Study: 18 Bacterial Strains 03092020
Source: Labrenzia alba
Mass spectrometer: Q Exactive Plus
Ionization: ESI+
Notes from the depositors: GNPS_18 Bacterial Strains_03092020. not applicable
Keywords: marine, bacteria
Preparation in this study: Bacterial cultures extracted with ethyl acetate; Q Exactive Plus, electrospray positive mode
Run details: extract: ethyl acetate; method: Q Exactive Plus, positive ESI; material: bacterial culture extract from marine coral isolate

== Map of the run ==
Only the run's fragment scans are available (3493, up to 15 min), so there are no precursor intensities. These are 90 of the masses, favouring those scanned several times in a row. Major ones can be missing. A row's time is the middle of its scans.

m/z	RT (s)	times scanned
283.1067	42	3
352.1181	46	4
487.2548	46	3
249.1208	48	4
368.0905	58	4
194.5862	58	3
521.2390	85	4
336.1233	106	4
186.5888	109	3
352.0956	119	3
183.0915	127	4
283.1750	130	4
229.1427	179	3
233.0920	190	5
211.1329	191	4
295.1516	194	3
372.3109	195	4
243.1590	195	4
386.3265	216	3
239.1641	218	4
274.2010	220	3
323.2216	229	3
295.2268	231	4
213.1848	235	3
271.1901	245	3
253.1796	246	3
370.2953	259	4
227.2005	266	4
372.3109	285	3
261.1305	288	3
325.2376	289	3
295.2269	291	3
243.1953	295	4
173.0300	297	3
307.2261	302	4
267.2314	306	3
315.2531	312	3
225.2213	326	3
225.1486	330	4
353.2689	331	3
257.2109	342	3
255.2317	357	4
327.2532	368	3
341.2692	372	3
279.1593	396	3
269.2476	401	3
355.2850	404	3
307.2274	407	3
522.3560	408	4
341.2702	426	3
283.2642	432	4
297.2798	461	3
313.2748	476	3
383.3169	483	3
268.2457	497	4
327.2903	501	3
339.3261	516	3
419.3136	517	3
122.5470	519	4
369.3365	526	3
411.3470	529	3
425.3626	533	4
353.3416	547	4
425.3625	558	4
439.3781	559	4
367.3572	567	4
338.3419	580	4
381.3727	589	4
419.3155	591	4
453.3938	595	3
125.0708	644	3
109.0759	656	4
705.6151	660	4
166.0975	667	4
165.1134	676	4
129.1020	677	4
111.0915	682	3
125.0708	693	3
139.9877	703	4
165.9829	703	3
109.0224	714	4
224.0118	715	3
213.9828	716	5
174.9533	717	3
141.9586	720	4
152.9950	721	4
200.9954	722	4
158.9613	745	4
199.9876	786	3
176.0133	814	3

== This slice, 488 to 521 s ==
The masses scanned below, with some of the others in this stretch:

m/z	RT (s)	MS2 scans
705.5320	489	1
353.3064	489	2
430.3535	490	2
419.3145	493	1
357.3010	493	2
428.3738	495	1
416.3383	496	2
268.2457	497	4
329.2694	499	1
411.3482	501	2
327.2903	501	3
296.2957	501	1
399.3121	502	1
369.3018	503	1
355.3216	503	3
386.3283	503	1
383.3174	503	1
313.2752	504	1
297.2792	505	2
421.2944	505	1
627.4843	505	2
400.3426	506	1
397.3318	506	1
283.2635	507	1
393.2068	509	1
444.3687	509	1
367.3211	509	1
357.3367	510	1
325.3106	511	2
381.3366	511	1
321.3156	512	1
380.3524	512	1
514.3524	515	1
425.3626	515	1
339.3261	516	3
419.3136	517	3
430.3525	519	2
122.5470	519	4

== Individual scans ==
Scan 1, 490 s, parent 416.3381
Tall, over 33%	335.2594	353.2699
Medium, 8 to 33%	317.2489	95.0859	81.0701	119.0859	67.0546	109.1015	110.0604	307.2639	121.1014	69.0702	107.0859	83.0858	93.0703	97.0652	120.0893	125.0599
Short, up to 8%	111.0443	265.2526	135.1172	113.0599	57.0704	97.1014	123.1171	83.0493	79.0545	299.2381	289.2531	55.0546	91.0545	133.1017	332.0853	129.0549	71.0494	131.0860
Ion C23H46NO5+, likely [M+NH4]+ of C23H42O5; structure open. (p = 0.96).
Fragment ions:
  55.0546: C4H7+
  57.0704: C4H9+
  67.0546: C5H7+
  69.0702: C5H9+
  79.0545: C6H7+
  81.0701: C6H9+
  83.0493: C5H7O+
  83.0858: C6H11+
  91.0545: C7H7+
  93.0703: C7H9+
  95.0859: C7H11+
  97.0652: C6H9O+
  97.1014: C7H13+
  107.0859: C8H11+
  109.1015: C8H13+
  111.0443: C6H7O2+
  113.0599: C6H9O2+
  119.0859: C9H11+
  123.1171: C9H15+
  125.0599: C7H9O2+
  133.1017: C10H13+
  135.1172: C10H15+
  265.2526: C18H33O+ (loss of C5H13NO4)
  289.2531: C20H33O+
  299.2381: C21H31O+
  307.2639: C20H35O2+
  317.2489: C21H33O2+
  335.2594: C21H35O3+
  353.2699: C21H37O4+

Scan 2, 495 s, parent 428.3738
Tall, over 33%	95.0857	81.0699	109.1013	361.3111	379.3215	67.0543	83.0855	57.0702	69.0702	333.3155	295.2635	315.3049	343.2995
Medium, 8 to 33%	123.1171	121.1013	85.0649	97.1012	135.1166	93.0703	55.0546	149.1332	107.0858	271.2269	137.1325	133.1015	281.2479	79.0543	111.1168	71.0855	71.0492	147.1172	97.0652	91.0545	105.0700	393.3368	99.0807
Composition C25H50NO4+; not identified further. (p = 1.00).
Fragment ions:
  55.0546: C4H7+
  57.0702: C4H9+
  67.0543: C5H7+
  69.0702: C5H9+
  71.0492: C4H7O+
  71.0855: C5H11+
  79.0543: C6H7+
  81.0699: C6H9+
  83.0855: C6H11+
  85.0649: C5H9O+
  91.0545: C7H7+
  93.0703: C7H9+
  95.0857: C7H11+
  97.0652: C6H9O+
  97.1012: C7H13+
  99.0807: C6H11O+
  105.0700: C8H9+
  107.0858: C8H11+
  109.1013: C8H13+
  111.1168: C8H15+
  123.1171: C9H15+
  133.1015: C10H13+
  135.1166: C10H15+
  137.1325: C10H17+
  147.1172: C11H15+
  149.1332: C11H17+
  271.2269: C16H31O3+ (loss of C9H19NO)
  281.2479: C18H33O2+ (loss of C7H17NO2)
  295.2635: C19H35O2+ (loss of C6H15NO2)
  315.3049: C23H39+
  333.3155: C23H41O+
  343.2995: C24H39O+
  361.3111: C24H41O2+
  379.3215: C24H43O3+
  393.3368: C25H45O3+ (loss of H2O + NH3)

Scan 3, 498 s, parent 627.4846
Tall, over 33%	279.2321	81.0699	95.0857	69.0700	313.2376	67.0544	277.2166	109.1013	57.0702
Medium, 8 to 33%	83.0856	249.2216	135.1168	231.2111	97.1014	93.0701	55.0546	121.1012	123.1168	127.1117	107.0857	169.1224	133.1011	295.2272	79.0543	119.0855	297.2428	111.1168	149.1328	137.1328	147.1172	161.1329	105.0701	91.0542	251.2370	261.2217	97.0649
Composition C36H67O8+; not identified further. (p = 0.96). Class: Fatty Acyls.
Fragment ions:
  55.0546: C4H7+
  57.0702: C4H9+
  67.0544: C5H7+
  69.0700: C5H9+
  79.0543: C6H7+
  81.0699: C6H9+
  83.0856: C6H11+
  91.0542: C7H7+
  93.0701: C7H9+
  95.0857: C7H11+
  97.0649: C6H9O+
  97.1014: C7H13+
  105.0701: C8H9+
  107.0857: C8H11+
  109.1013: C8H13+
  111.1168: C8H15+
  119.0855: C9H11+
  123.1168: C9H15+
  127.1117: C8H15O+
  133.1011: C10H13+
  135.1168: C10H15+
  137.1328: C10H17+
  147.1172: C11H15+
  149.1328: C11H17+
  161.1329: C12H17+
  169.1224: C10H17O2+
  231.2111: C17H27+
  249.2216: C17H29O+
  251.2370: C17H31O+
  261.2217: C18H29O+
  277.2166: C18H29O2+
  279.2321: C18H31O2+
  295.2272: C18H31O3+
  297.2428: C18H33O3+
  313.2376: C18H33O4+

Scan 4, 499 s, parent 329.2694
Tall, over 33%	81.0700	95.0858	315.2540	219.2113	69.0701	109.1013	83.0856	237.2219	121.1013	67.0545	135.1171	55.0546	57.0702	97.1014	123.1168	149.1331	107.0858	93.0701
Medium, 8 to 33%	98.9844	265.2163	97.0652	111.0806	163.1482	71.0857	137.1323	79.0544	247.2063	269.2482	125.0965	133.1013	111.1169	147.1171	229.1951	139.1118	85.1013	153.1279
Ion C19H37O4+, likely [M+H]+ of C19H36O4; structure open. (p = 0.99).
Fragment ions:
  55.0546: C4H7+
  57.0702: C4H9+
  67.0545: C5H7+
  69.0701: C5H9+
  71.0857: C5H11+
  79.0544: C6H7+
  81.0700: C6H9+
  83.0856: C6H11+
  85.1013: C6H13+
  93.0701: C7H9+
  95.0858: C7H11+
  97.0652: C6H9O+
  97.1014: C7H13+
  107.0858: C8H11+
  109.1013: C8H13+
  111.0806: C7H11O+
  111.1169: C8H15+
  123.1168: C9H15+
  125.0965: C8H13O+
  133.1013: C10H13+
  135.1171: C10H15+
  137.1323: C10H17+ (loss of C9H20O4)
  139.1118: C9H15O+ (loss of C10H22O3)
  147.1171: C11H15+
  149.1331: C11H17+
  153.1279: C10H17O+ (loss of C9H20O3)
  163.1482: C12H19+
  219.2113: C16H27+
  229.1951: C17H25+
  237.2219: C16H29O+ (loss of C3H8O3)
  247.2063: C17H27O+
  265.2163: C17H29O2+
  269.2482: C17H33O2+ (loss of C2H4O2)
  315.2540: C18H35O4+ (loss of CH2)

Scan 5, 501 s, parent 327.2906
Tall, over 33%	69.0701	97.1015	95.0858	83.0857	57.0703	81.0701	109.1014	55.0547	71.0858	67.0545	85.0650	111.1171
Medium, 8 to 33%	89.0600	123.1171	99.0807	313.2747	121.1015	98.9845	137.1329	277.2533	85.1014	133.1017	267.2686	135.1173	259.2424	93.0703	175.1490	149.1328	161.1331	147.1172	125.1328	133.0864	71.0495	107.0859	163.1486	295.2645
Composition C20H39O3+; not identified further. (p = 0.99).
Fragment ions:
  55.0547: C4H7+
  57.0703: C4H9+
  67.0545: C5H7+
  69.0701: C5H9+
  71.0495: C4H7O+
  71.0858: C5H11+
  81.0701: C6H9+
  83.0857: C6H11+
  85.0650: C5H9O+
  85.1014: C6H13+
  93.0703: C7H9+
  95.0858: C7H11+
  97.1015: C7H13+
  99.0807: C6H11O+
  107.0859: C8H11+
  109.1014: C8H13+
  111.1171: C8H15+
  123.1171: C9H15+
  125.1328: C9H17+
  133.1017: C10H13+
  135.1173: C10H15+
  137.1329: C10H17+ (loss of C10H22O3)
  147.1172: C11H15+
  149.1328: C11H17+
  161.1331: C12H17+
  163.1486: C12H19+
  175.1490: C13H19+
  259.2424: C19H31+
  267.2686: C18H35O+ (loss of C2H4O2)
  277.2533: C19H33O+
  295.2645: C19H35O2+ (loss of CH4O)
  313.2747: C19H37O3+ (loss of CH2)

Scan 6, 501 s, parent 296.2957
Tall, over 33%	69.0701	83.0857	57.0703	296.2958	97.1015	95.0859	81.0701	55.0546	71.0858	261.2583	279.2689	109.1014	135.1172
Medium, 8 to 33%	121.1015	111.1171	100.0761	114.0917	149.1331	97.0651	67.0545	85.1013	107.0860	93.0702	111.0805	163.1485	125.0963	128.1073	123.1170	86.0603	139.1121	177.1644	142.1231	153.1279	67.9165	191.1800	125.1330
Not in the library, but it fragments like FA 22:1 amide offset by -42.0470 = -C3H6. That gives C19H37NO ([M+H]+). Reads as C3H6 fewer (shorter chain).
Fragment ions:
  55.0546: C4H7+
  57.0703: C4H9+
  67.0545: C5H7+
  69.0701: C5H9+
  71.0858: C5H11+
  81.0701: C6H9+
  83.0857: C6H11+
  85.1013: C6H13+
  86.0603: C4H8NO+
  93.0702: C7H9+
  95.0859: C7H11+
  97.0651: C6H9O+ (loss of C13H29N)
  97.1015: C7H13+ (loss of C12H25NO)
  100.0761: C5H10NO+ (loss of C14H28)
  107.0860: C8H11+
  109.1014: C8H13+ (loss of C11H25NO)
  111.0805: C7H11O+ (loss of C12H27N)
  111.1171: C8H15+ (loss of C11H23NO)
  114.0917: C6H12NO+ (loss of C13H26)
  123.1170: C9H15+ (loss of C10H23NO)
  125.0963: C8H13O+ (loss of C11H25N)
  125.1330: C9H17+ (loss of C10H21NO)
  128.1073: C7H14NO+ (loss of C12H24)
  135.1172: C10H15+
  139.1121: C9H15O+ (loss of C10H23N)
  142.1231: C8H16NO+ (loss of C11H22)
  149.1331: C11H17+
  261.2583: C19H33+ (loss of H2O + NH3)
  279.2689: C19H35O+ (loss of NH3)
  296.2958: C19H38NO+ precursor

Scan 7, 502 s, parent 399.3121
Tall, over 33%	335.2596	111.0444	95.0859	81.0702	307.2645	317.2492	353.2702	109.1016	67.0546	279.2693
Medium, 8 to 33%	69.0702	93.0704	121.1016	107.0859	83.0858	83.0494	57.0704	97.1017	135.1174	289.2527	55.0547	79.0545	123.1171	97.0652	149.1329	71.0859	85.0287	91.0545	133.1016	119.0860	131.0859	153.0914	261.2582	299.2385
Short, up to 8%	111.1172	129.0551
Ion C23H43O5+, likely [M+H]+ of C23H42O5; structure open. (p = 0.91).
Possible structures for C23H42O5 [M+H]+ (probability):
  CCCCCCCCCCCCCCCC1(OC)C=CC(CC(=O)OC)OO1: 0.43
  none of these: 0.57
Fragment ions:
  55.0547: C4H7+
  57.0704: C4H9+
  67.0546: C5H7+
  69.0702: C5H9+
  71.0859: C5H11+
  79.0545: C6H7+
  81.0702: C6H9+
  83.0494: C5H7O+
  83.0858: C6H11+
  85.0287: C4H5O2+
  91.0545: C7H7+
  93.0704: C7H9+
  95.0859: C7H11+
  97.0652: C6H9O+
  97.1017: C7H13+
  107.0859: C8H11+
  109.1016: C8H13+
  111.0444: C6H7O2+
  111.1172: C8H15+
  119.0860: C9H11+
  123.1171: C9H15+
  129.0551: C6H9O3+
  131.0859: C10H11+
  133.1016: C10H13+
  135.1174: C10H15+
  149.1329: C11H17+
  153.0914: C9H13O2+
  261.2582: C19H33+ (loss of C4H10O5)
  279.2693: C19H35O+ (loss of C4H8O4)
  289.2527: C20H33O+
  299.2385: C21H31O+
  307.2645: C20H35O2+ (loss of C3H8O3)
  317.2492: C21H33O2+
  335.2596: C21H35O3+
  353.2702: C21H37O4+ (loss of C2H6O)

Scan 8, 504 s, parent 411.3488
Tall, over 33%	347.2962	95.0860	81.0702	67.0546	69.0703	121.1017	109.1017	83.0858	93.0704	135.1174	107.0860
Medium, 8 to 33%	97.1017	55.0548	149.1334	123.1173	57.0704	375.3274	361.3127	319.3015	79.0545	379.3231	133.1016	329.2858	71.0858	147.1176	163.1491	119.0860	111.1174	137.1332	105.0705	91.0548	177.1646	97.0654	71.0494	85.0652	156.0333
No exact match. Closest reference: MG 18:1 ([M+H]+ 357.2999), shifted by +54.0470 (+C4H6). So [M+H]+ of C25H46O4. The formula is firmer than the structure.
Fragment ions:
  55.0548: C4H7+
  57.0704: C4H9+
  67.0546: C5H7+
  69.0703: C5H9+
  71.0494: C4H7O+
  71.0858: C5H11+
  79.0545: C6H7+
  81.0702: C6H9+
  83.0858: C6H11+
  85.0652: C5H9O+
  93.0704: C7H9+
  95.0860: C7H11+
  97.0654: C6H9O+
  97.1017: C7H13+
  107.0860: C8H11+
  109.1017: C8H13+
  111.1174: C8H15+
  123.1173: C9H15+
  133.1016: C10H13+
  135.1174: C10H15+
  137.1332: C10H17+
  147.1176: C11H15+
  149.1334: C11H17+
  163.1491: C12H19+
  177.1646: C13H21+

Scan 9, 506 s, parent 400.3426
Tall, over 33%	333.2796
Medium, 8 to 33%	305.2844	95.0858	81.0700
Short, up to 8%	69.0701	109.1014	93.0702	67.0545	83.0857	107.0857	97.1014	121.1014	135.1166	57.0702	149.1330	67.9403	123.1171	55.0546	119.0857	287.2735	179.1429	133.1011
Composition C23H46NO4+; not identified further. (p = 1.00).
Fragment ions:
  57.0702: C4H9+
  67.0545: C5H7+
  69.0701: C5H9+
  81.0700: C6H9+
  83.0857: C6H11+
  93.0702: C7H9+
  95.0858: C7H11+
  97.1014: C7H13+
  107.0857: C8H11+
  109.1014: C8H13+
  135.1166: C10H15+
  305.2844: C21H37O+
  333.2796: C22H37O2+

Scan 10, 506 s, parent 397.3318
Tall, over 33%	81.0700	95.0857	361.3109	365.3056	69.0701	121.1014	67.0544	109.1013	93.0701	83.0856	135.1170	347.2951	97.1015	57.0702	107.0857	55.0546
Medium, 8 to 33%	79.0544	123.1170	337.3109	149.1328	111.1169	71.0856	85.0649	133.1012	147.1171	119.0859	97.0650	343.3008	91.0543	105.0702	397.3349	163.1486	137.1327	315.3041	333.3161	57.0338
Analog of FA 22:1; mass difference +58.0055, +C2H2O2. That gives C24H44O4 ([M+H]+). Treat the relationship as a lead only.
Fragment ions:
  55.0546: C4H7+
  57.0338: C3H5O+
  57.0702: C4H9+
  67.0544: C5H7+
  69.0701: C5H9+
  71.0856: C5H11+
  79.0544: C6H7+
  81.0700: C6H9+
  83.0856: C6H11+
  85.0649: C5H9O+
  93.0701: C7H9+
  95.0857: C7H11+
  97.0650: C6H9O+
  97.1015: C7H13+
  107.0857: C8H11+
  109.1013: C8H13+
  111.1169: C8H15+
  123.1170: C9H15+
  135.1170: C10H15+
  137.1327: C10H17+
  149.1328: C11H17+
  163.1486: C12H19+
  361.3109: C24H41O2+ (loss of 2 H2O)
  397.3349: C24H45O4+ precursor

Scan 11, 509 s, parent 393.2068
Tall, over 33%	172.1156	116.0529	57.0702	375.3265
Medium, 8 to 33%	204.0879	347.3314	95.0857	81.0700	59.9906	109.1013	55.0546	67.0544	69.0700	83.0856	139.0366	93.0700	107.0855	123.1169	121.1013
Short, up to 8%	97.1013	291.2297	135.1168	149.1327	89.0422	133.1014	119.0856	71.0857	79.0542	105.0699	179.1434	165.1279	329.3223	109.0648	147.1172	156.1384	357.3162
Low-mass fragments fit 149.1327 C11H17+, 135.1168 C10H15+, 133.1014 C10H13+, 123.1169 C9H15+, 119.0856 C9H11+, 109.1013 C8H13+, 107.0855 C8H11+, 97.1013 C7H13+, 95.0857 C7H11+, 93.0700 C7H9+, 83.0856 C6H11+, 81.0700 C6H9+, 71.0857 C5H11+, 69.0700 C5H9+, 67.0544 C5H7+, 57.0702 C4H9+, 55.0546 C4H7+. Formula: undetermined. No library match.

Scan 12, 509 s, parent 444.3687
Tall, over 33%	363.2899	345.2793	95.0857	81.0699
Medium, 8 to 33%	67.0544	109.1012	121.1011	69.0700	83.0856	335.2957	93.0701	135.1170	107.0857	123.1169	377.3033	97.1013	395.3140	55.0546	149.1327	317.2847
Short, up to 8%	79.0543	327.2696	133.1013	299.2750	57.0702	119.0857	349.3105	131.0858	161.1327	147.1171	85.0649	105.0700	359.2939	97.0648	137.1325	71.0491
Composition C25H50NO5+; not identified further. (p = 1.00). Class: Fatty Acyls.
Fragment ions:
  55.0546: C4H7+
  57.0702: C4H9+
  67.0544: C5H7+
  69.0700: C5H9+
  71.0491: C4H7O+
  79.0543: C6H7+
  81.0699: C6H9+
  83.0856: C6H11+
  85.0649: C5H9O+
  93.0701: C7H9+
  95.0857: C7H11+
  97.0648: C6H9O+
  97.1013: C7H13+
  105.0700: C8H9+
  107.0857: C8H11+
  109.1012: C8H13+
  119.0857: C9H11+
  123.1169: C9H15+
  131.0858: C10H11+
  133.1013: C10H13+
  135.1170: C10H15+
  137.1325: C10H17+
  147.1171: C11H15+
  149.1327: C11H17+
  161.1327: C12H17+
  317.2847: C22H37O+
  327.2696: C23H35O+
  335.2957: C22H39O2+
  345.2793: C23H37O2+
  349.3105: C23H41O2+
  359.2939: C24H39O2+
  363.2899: C23H39O3+
  377.3033: C24H41O3+
  395.3140: C24H43O4+

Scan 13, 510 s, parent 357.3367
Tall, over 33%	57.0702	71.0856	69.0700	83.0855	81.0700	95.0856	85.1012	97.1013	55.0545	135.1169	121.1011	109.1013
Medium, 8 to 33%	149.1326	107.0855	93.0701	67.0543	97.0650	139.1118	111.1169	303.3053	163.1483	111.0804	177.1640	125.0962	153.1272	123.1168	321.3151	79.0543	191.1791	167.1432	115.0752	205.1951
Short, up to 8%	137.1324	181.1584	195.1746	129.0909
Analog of FA 22:1; mass difference +18.0106, +H2O. That gives C22H45O3+. Most simply water added: a hydrated form, or a less dehydrated ion of the same compound, position undetermined. The scaffold is a hypothesis.
Fragment ions:
  55.0545: C4H7+
  57.0702: C4H9+
  67.0543: C5H7+
  69.0700: C5H9+
  71.0856: C5H11+
  79.0543: C6H7+
  81.0700: C6H9+
  83.0855: C6H11+
  85.1012: C6H13+
  93.0701: C7H9+
  95.0856: C7H11+
  97.0650: C6H9O+
  97.1013: C7H13+
  107.0855: C8H11+
  109.1013: C8H13+
  111.0804: C7H11O+
  111.1169: C8H15+
  115.0752: C6H11O2+
  123.1168: C9H15+
  125.0962: C8H13O+
  129.0909: C7H13O2+
  135.1169: C10H15+
  137.1324: C10H17+
  139.1118: C9H15O+
  149.1326: C11H17+
  153.1272: C10H17O+
  163.1483: C12H19+
  167.1432: C11H19O+
  177.1640: C13H21+
  181.1584: C12H21O+
  191.1791: C14H23+
  195.1746: C13H23O+
  303.3053: C22H39+ (loss of 3 H2O)
  321.3151: C22H41O+ (loss of 2 H2O)

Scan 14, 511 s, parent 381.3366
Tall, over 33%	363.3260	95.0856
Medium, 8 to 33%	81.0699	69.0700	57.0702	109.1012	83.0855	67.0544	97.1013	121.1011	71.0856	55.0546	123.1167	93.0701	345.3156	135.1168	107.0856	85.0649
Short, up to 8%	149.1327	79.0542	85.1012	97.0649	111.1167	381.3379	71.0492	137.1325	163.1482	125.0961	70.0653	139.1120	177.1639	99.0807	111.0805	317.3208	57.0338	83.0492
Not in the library, but it fragments like FA 22:1 offset by +42.0106 = +C2H2O. So [M+H]+ of C24H44O3. The scaffold is a hypothesis.
Fragment ions:
  55.0546: C4H7+
  57.0702: C4H9+
  67.0544: C5H7+
  69.0700: C5H9+
  71.0492: C4H7O+
  71.0856: C5H11+
  81.0699: C6H9+
  83.0855: C6H11+
  85.0649: C5H9O+
  85.1012: C6H13+
  93.0701: C7H9+
  95.0856: C7H11+
  97.0649: C6H9O+
  97.1013: C7H13+
  99.0807: C6H11O+
  107.0856: C8H11+
  109.1012: C8H13+
  111.0805: C7H11O+
  111.1167: C8H15+
  123.1167: C9H15+
  125.0961: C8H13O+
  135.1168: C10H15+
  137.1325: C10H17+
  139.1120: C9H15O+
  149.1327: C11H17+
  163.1482: C12H19+
  177.1639: C13H21+
  345.3156: C24H41O+ (loss of 2 H2O)
  363.3260: C24H43O2+ (loss of H2O)
  381.3379: C24H45O3+ precursor

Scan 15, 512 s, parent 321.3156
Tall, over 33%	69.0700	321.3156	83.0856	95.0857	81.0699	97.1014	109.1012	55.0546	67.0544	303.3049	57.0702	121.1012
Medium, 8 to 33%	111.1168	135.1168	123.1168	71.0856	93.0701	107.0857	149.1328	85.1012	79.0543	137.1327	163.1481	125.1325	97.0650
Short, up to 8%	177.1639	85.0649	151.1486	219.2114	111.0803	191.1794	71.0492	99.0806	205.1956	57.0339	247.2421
Composition C22H41O+; not identified further. (p = 1.00). Class: Fatty Acyls.
Fragment ions:
  55.0546: C4H7+
  57.0702: C4H9+
  67.0544: C5H7+
  69.0700: C5H9+
  71.0492: C4H7O+
  71.0856: C5H11+
  79.0543: C6H7+
  81.0699: C6H9+
  83.0856: C6H11+
  85.0649: C5H9O+
  85.1012: C6H13+
  93.0701: C7H9+
  95.0857: C7H11+
  97.0650: C6H9O+
  97.1014: C7H13+
  99.0806: C6H11O+
  107.0857: C8H11+
  109.1012: C8H13+
  111.0803: C7H11O+
  111.1168: C8H15+
  123.1168: C9H15+ (loss of C13H26O)
  125.1325: C9H17+ (loss of C13H24O)
  135.1168: C10H15+ (loss of C12H26O)
  137.1327: C10H17+ (loss of C12H24O)
  149.1328: C11H17+ (loss of C11H24O)
  151.1486: C11H19+ (loss of C11H22O)
  163.1481: C12H19+ (loss of C10H22O)
  177.1639: C13H21+ (loss of C9H20O)
  191.1794: C14H23+ (loss of C8H18O)
  205.1956: C15H25+ (loss of C7H16O)
  219.2114: C16H27+ (loss of C6H14O)
  303.3049: C22H39+ (loss of H2O)
  321.3156: C22H41O+ precursor

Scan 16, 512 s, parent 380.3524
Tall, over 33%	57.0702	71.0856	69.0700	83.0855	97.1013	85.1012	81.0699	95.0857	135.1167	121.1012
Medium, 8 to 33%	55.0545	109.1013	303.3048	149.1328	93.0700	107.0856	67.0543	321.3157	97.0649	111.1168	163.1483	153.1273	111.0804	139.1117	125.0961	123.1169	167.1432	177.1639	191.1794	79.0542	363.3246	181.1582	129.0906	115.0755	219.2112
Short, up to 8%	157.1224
Ion formula probably C24H46NO2+. Another ion of the same compound would help confirm this. (p = 0.90).
Fragment ions:
  55.0545: C4H7+
  57.0702: C4H9+
  67.0543: C5H7+
  69.0700: C5H9+
  71.0856: C5H11+
  79.0542: C6H7+
  81.0699: C6H9+
  83.0855: C6H11+
  85.1012: C6H13+
  93.0700: C7H9+
  95.0857: C7H11+
  97.0649: C6H9O+
  97.1013: C7H13+
  107.0856: C8H11+
  109.1013: C8H13+
  111.0804: C7H11O+
  111.1168: C8H15+
  115.0755: C6H11O2+
  123.1169: C9H15+
  125.0961: C8H13O+
  129.0906: C7H13O2+
  135.1167: C10H15+
  139.1117: C9H15O+
  149.1328: C11H17+
  153.1273: C10H17O+
  157.1224: C9H17O2+
  163.1483: C12H19+
  167.1432: C11H19O+
  177.1639: C13H21+
  181.1582: C12H21O+ (loss of C12H25NO)
  191.1794: C14H23+ (loss of C10H23NO2)
  219.2112: C16H27+ (loss of C8H19NO2)
  303.3048: C22H39+ (loss of C2H7NO2)
  321.3157: C22H41O+ (loss of C2H5NO)
  363.3246: C24H43O2+ (loss of NH3)

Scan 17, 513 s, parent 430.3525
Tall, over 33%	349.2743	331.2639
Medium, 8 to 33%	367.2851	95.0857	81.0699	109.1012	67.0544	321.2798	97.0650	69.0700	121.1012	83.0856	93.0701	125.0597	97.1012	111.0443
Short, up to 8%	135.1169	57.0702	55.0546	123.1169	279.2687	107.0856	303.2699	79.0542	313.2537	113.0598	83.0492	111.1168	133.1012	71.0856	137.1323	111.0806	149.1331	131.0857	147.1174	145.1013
Ion C24H48NO5+, likely [M+NH4]+ of C24H44O5; structure open. (p = 0.97).
Possible structures for C24H44O5 [M+NH4]+ (probability):
  CCCCCCCCCCCCCCCCC1(OC)C=CC(CC(=O)OC)OO1: 0.17
  none of these: 0.83
Fragment ions:
  55.0546: C4H7+
  57.0702: C4H9+
  67.0544: C5H7+
  69.0700: C5H9+
  79.0542: C6H7+
  81.0699: C6H9+
  83.0492: C5H7O+
  83.0856: C6H11+
  93.0701: C7H9+
  95.0857: C7H11+
  97.0650: C6H9O+
  97.1012: C7H13+
  107.0856: C8H11+
  109.1012: C8H13+
  111.0443: C6H7O2+
  111.1168: C8H15+
  113.0598: C6H9O2+
  123.1169: C9H15+
  125.0597: C7H9O2+
  133.1012: C10H13+
  135.1169: C10H15+
  279.2687: C19H35O+ (loss of C5H13NO4)
  313.2537: C22H33O+
  321.2798: C21H37O2+
  331.2639: C22H35O2+
  349.2743: C22H37O3+
  367.2851: C22H39O4+

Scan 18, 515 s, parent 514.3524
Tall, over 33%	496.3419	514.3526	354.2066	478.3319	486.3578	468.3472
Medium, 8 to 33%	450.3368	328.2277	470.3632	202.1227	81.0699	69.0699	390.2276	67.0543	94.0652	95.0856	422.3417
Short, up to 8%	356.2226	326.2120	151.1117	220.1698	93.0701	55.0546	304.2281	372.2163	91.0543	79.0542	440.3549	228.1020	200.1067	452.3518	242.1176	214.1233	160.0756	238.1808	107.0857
Ion formula probably C31H48NO5+. (p = 0.87).
Fragment ions:
  55.0546: C4H7+
  67.0543: C5H7+
  69.0699: C5H9+
  79.0542: C6H7+
  81.0699: C6H9+
  91.0543: C7H7+
  93.0701: C7H9+
  94.0652: C6H8N+
  95.0856: C7H11+
  107.0857: C8H11+
  151.1117: C10H15O+
  160.0756: C10H10NO+
  200.1067: C13H14NO+
  202.1227: C13H16NO+
  214.1233: C14H16NO+
  220.1698: C14H22NO+
  228.1020: C14H14NO2+
  238.1808: C14H24NO2+
  242.1176: C15H16NO2+
  304.2281: C19H30NO2+
  326.2120: C21H28NO2+ (loss of C10H20O3)
  328.2277: C21H30NO2+ (loss of C10H18O3)
  354.2066: C22H28NO3+ (loss of C9H20O2)
  356.2226: C22H30NO3+ (loss of C9H18O2)
  372.2163: C22H30NO4+ (loss of C9H18O)
  390.2276: C22H32NO5+ (loss of C9H16)
  422.3417: C29H44NO+ (loss of C2H4O4)
  450.3368: C30H44NO2+ (loss of CH2O2 + H2O)
  452.3518: C30H46NO2+ (loss of CH2O3)
  468.3472: C30H46NO3+ (loss of CH2O2)
  470.3632: C30H48NO3+ (loss of CO2)
  478.3319: C31H44NO3+ (loss of 2 H2O)
  486.3578: C30H48NO4+ (loss of CO)
  496.3419: C31H46NO4+ (loss of H2O)
  514.3526: C31H48NO5+ precursor

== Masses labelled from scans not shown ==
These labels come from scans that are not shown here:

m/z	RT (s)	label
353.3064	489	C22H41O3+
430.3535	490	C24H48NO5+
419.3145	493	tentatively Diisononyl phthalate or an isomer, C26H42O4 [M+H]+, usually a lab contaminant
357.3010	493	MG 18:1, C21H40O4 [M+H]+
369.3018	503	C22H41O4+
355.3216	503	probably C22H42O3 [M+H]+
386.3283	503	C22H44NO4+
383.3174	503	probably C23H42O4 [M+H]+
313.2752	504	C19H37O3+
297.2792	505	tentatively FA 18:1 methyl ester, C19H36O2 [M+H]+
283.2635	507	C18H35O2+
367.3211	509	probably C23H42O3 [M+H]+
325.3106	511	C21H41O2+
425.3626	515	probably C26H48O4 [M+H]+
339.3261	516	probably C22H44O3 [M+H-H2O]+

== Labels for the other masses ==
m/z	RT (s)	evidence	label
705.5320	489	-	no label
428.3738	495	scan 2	C25H50NO4+
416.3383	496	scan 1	probably C23H42O5 [M+NH4]+
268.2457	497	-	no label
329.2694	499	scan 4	probably C19H36O4 [M+H]+
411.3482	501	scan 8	probably C25H46O4 [M+H]+
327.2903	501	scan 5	C20H39O3+
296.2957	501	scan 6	probably C19H37NO [M+H]+
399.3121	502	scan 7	probably C23H42O5 [M+H]+
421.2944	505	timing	probably [M+Na]+ of the molecule that gives 399.3121 (C23H42O5)
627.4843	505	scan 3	C36H67O8+
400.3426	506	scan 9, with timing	probably [M+NH4]+ of the molecule that gives 383.3174 (C23H42O4)
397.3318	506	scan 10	probably C24H44O4 [M+H]+
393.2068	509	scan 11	no label
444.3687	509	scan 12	C25H50NO5+
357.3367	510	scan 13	C22H45O3+
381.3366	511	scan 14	probably C24H44O3 [M+H]+
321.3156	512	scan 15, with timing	probably [M+H-2H2O]+ of the molecule that gives 339.3261 (C22H44O3)
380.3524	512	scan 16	tentatively C24H46NO2+
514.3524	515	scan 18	tentatively C31H48NO5+
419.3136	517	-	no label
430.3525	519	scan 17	probably C24H44O5 [M+NH4]+
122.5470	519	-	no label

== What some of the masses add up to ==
- At 502 s, 2 masses probably come from one molecule, C23H42O5: 399.3121 [M+H]+ and 421.2944 [M+Na]+.
- At 503 s, 2 masses probably come from one molecule, C23H42O4: 383.3174 [M+H]+ and 400.3426 [M+NH4]+.
- At 516 s, 2 masses probably come from one molecule, C22H44O3: 339.3261 [M+H-H2O]+ and 321.3156 [M+H-2H2O]+.